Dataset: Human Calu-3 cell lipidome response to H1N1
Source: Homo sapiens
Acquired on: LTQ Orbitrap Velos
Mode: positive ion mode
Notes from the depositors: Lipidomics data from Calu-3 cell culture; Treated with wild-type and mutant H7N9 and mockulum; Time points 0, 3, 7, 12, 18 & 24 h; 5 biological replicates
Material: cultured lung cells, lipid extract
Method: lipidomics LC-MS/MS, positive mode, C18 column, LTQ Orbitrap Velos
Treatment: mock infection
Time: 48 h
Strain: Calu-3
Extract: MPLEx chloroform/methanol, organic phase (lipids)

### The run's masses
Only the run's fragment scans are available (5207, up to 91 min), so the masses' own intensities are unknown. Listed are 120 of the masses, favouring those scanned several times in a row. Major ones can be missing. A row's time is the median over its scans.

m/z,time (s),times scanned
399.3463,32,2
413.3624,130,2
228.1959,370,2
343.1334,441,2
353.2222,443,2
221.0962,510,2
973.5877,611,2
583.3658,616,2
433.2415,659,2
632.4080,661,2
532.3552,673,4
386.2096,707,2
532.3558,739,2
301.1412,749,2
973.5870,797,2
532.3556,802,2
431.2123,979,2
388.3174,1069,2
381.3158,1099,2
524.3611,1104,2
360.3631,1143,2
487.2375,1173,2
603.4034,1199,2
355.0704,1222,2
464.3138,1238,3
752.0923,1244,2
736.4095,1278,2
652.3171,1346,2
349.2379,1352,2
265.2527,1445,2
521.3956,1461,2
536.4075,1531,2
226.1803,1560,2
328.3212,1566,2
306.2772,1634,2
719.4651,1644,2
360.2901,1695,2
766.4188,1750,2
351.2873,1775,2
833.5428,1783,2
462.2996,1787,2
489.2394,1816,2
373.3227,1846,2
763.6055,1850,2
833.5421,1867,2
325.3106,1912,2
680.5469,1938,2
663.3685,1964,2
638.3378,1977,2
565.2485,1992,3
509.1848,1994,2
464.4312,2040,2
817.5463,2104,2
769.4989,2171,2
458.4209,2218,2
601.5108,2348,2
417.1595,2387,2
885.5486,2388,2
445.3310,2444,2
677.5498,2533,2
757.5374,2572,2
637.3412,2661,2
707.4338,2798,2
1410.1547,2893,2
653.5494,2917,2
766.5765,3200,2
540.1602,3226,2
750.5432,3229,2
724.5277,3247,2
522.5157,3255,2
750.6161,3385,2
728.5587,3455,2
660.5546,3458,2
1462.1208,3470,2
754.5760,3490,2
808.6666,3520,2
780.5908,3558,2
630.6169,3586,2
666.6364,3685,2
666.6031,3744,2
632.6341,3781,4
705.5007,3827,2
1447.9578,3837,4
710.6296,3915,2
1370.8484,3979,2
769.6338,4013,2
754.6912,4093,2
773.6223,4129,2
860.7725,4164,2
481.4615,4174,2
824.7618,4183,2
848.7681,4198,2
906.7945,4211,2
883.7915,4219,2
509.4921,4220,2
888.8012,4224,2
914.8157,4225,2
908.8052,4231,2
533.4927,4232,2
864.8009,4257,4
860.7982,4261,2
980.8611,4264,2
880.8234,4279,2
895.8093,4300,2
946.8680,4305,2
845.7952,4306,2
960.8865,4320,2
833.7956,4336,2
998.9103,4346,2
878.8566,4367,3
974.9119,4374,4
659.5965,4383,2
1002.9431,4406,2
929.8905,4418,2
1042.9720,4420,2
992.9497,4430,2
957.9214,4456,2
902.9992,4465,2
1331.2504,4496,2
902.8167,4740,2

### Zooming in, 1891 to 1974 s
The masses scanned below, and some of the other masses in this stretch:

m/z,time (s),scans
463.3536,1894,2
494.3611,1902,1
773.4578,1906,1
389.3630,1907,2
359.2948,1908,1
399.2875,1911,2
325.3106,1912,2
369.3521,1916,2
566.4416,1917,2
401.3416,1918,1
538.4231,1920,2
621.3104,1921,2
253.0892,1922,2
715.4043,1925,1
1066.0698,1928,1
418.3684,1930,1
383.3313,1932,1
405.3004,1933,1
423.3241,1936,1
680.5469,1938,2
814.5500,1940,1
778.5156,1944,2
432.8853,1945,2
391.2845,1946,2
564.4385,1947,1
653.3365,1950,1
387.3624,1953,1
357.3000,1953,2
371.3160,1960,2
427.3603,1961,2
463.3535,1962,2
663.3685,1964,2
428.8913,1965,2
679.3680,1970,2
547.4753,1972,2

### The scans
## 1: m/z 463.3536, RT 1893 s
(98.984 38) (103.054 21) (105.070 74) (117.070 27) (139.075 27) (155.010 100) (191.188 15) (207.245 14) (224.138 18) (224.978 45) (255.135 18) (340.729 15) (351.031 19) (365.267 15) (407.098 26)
Fragments with one fitting formula: 117.070 C9H9+, 105.070 C8H9+, 103.054 C8H7+.

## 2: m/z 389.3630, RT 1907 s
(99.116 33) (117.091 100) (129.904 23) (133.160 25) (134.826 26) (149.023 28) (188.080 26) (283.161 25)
Tentative composition C23H49O4+.

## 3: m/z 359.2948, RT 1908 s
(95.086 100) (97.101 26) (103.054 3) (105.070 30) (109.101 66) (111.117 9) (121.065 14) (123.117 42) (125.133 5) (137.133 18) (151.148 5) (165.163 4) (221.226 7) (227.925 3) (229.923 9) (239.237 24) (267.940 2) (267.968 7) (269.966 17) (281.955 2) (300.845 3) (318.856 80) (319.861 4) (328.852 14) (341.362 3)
Composition C24H39O2+; not identified further.
Peaks: 239.237 C16H31O+; 221.226 C16H29+; 151.148 C11H19+; 137.133 C10H17+; 125.133 C9H17+; 123.117 C9H15+; 121.065 C8H9O+; 111.117 C8H15+; 109.101 C8H13+; 105.070 C8H9+; 97.101 C7H13+; 95.086 C7H11+
Ranked candidates: 1-Phenyloctadecane-1,3-dione, CCCCCCCCCCCCCCCC(=O)CC(=O)c1ccccc1 as [M+H]+ (0.13); [(2R)-2-hydroxy-2-phenylethyl] hexadecanoate, CCCCCCCCCCCCCCCC(=O)OCC(O)c1ccccc1 as [M+H-H2O]+ (0.04); (4-ethenylphenyl) hexadecanoate, C=Cc1ccc(OC(=O)CCCCCCCCCCCCCCC)cc1 as [M+H]+ (0.03); [(Z)-2-phenylethenyl] hexadecanoate, CCCCCCCCCCCCCCCC(=O)OC=Cc1ccccc1 as [M+H]+ (in silico) (0.03); none of these (0.77)

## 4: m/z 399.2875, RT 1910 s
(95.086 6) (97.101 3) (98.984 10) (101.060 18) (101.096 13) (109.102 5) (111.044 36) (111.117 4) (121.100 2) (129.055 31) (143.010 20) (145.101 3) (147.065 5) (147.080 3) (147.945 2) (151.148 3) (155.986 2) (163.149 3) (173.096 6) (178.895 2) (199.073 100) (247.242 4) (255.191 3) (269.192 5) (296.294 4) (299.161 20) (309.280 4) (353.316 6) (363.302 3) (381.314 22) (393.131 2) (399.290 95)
Ranked ion formulas (unconfirmed): C24H40NaO3+ 0.33. Fragments with one fitting formula: 129.055 C6H9O3+, 111.044 C6H7O2+, 101.096 C6H13O+, 101.060 C5H9O2+, 95.086 C7H11+.

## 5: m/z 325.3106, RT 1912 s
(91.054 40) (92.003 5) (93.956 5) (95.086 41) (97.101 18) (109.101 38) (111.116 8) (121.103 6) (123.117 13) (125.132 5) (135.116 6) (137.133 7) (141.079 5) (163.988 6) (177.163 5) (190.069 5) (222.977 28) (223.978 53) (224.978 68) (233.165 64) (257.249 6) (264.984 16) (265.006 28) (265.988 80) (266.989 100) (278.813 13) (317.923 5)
Tentative composition C21H41O2+. This spectrum alone may not be enough to confirm it.

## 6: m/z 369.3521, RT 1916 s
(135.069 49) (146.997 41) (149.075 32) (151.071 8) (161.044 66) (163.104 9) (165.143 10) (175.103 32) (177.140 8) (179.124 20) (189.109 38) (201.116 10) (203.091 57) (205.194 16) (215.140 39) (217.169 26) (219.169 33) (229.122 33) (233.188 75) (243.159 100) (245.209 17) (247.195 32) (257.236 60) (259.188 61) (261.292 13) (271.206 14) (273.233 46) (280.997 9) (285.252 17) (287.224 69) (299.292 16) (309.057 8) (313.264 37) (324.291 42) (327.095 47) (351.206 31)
Composition C27H45+; not identified further. A better scan would help confirm this. Some main peaks are unassigned, so the spectrum may be mixed.

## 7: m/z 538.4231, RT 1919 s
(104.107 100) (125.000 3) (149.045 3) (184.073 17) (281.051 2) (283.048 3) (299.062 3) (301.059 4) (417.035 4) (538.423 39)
Ion C28H61NO6P+, likely [M+H]+ of C28H60NO6P; structure open.
Peaks: 538.423 C28H61NO6P+ precursor; 184.073 C5H15NO4P+; 104.107 C5H14NO+

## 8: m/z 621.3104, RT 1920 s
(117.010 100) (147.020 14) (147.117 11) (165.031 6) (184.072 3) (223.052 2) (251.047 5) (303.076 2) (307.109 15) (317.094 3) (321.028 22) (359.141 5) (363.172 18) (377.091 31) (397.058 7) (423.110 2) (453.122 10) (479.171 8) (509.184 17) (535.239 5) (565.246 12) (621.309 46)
Precursor loses C4H8 to 565.246. Fragments with one fitting formula: 147.117 C11H15+.

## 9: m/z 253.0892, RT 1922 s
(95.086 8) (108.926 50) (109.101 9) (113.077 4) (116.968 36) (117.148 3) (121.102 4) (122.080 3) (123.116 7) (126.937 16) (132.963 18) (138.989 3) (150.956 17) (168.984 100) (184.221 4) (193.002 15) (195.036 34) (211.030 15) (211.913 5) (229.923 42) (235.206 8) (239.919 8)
Fragments with one fitting formula: 109.101 C8H13+, 95.086 C7H11+.

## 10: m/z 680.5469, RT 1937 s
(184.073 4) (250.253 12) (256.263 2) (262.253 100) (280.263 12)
Ion C40H74NO7+, likely [M+H-H2O]+ of C40H75NO8; structure open. Class: Sphingolipids.
Peaks: 280.263 C18H34NO+; 262.253 C18H32N+; 250.253 C17H32N+

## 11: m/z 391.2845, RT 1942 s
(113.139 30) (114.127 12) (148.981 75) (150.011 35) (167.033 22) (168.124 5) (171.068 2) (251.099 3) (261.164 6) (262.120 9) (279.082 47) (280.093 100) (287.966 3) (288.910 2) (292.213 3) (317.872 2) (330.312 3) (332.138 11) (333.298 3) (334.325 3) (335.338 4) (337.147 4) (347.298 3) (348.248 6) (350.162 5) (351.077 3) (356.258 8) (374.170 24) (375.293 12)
Fragments with one fitting formula: 168.124 C7H14N5+, 114.127 C7H16N+.

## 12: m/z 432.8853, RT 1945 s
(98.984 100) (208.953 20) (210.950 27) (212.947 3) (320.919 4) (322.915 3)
Reads as inorganic or metal-containing ion.

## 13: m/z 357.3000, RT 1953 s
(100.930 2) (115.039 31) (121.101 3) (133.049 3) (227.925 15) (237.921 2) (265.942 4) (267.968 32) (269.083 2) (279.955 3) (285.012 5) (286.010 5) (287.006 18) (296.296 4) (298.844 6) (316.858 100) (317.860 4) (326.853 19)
Tentative composition C21H41O4+. Some main peaks are unassigned, so the spectrum may be mixed.

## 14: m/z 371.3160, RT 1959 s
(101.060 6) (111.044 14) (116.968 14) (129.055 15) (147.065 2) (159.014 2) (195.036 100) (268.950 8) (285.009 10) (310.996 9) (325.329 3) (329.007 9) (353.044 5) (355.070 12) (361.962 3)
Composition C22H43O4+; not identified further. Some main peaks are unassigned, so the spectrum may be mixed.

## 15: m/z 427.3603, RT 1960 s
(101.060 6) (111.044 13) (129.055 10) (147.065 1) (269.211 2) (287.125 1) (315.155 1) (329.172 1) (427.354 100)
Fragments with one fitting formula: 129.055 C6H9O3+, 111.044 C6H7O2+, 101.060 C5H9O2+.

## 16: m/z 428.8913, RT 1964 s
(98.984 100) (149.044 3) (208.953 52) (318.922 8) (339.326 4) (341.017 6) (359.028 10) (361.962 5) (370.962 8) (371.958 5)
Likely Tris(1,3-dichloro-2-propyl) phosphate, O=P(OC(CCl)CCl)(OC(CCl)CCl)OC(CCl)CCl or a close isomer (C9H15Cl6O4P, [M+H]+). Class: Organic phosphoric acids and derivatives.
Peaks: 208.953 C3H8Cl2O4P+
Ranked candidates for C9H15Cl6O4P [M+H]+: Tris(1,3-dichloro-2-propyl) phosphate, O=P(OC(CCl)CCl)(OC(CCl)CCl)OC(CCl)CCl (0.40); none of these (0.60)

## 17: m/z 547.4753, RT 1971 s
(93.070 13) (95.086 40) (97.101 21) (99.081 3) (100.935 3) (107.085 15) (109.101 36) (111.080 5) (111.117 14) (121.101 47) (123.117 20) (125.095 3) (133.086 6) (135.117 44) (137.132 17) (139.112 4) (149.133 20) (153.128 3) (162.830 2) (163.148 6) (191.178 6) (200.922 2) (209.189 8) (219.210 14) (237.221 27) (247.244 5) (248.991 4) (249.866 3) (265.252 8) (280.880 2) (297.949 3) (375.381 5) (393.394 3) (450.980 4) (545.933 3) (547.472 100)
Ion C35H63O4+, likely [M+H-H2O]+ of C35H64O5; structure open.
Peaks: 547.472 C35H63O4+ precursor; 265.252 C18H33O+; 237.221 C16H29O+; 219.210 C16H27+; 209.189 C14H25O+; 163.148 C12H19+; 153.128 C10H17O+; 149.133 C11H17+; 139.112 C9H15O+; 137.132 C10H17+; 135.117 C10H15+; 125.095 C8H13O+; 123.117 C9H15+; 121.101 C9H13+; 111.117 C8H15+; 111.080 C7H11O+; 109.101 C8H13+; 107.085 C8H11+; 99.081 C6H11O+; 97.101 C7H13+; 95.086 C7H11+; 93.070 C7H9+

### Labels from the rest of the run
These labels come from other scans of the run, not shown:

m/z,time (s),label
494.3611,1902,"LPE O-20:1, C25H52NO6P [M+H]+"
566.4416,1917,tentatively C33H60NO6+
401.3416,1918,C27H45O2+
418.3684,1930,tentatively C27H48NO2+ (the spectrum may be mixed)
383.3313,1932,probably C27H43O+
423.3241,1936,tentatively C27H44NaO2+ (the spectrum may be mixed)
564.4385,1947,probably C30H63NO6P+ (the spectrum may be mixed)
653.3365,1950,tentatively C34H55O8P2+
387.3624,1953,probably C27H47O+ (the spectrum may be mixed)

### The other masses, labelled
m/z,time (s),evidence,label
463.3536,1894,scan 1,unknown
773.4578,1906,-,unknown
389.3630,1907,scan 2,tentatively C23H49O4+
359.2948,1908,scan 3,C24H39O2+
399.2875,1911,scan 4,unknown
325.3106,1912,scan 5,tentatively C21H41O2+
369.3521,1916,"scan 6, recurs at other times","probably C27H45+ (the spectrum may be mixed) (perhaps background, or a peak's tail)"
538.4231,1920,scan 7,probably C28H60NO6P [M+H]+
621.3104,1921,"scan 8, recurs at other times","unknown (perhaps background, or a peak's tail)"
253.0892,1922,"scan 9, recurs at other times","unknown (perhaps background, or a peak's tail)"
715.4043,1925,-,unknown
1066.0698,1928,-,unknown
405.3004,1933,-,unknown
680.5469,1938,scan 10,probably C40H75NO8 [M+H-H2O]+
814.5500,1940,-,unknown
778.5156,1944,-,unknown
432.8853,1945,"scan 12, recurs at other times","probably an inorganic or metal-containing ion (perhaps background, or a peak's tail)"
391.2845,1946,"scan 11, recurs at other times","unknown (perhaps background, or a peak's tail)"
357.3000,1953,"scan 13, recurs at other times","tentatively C21H41O4+ (the spectrum may be mixed) (perhaps background, or a peak's tail)"
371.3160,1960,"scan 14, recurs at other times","probably C22H43O4+ (the spectrum may be mixed) (perhaps background, or a peak's tail)"
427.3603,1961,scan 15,unknown
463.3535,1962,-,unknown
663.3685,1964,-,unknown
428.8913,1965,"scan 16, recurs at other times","likely Tris(1,3-dichloro-2-propyl) phosphate or an isomer, C9H15Cl6O4P [M+H]+, usually a lab contaminant (perhaps background, or a peak's tail)"
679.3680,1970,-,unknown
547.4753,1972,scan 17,probably C35H64O5 [M+H-H2O]+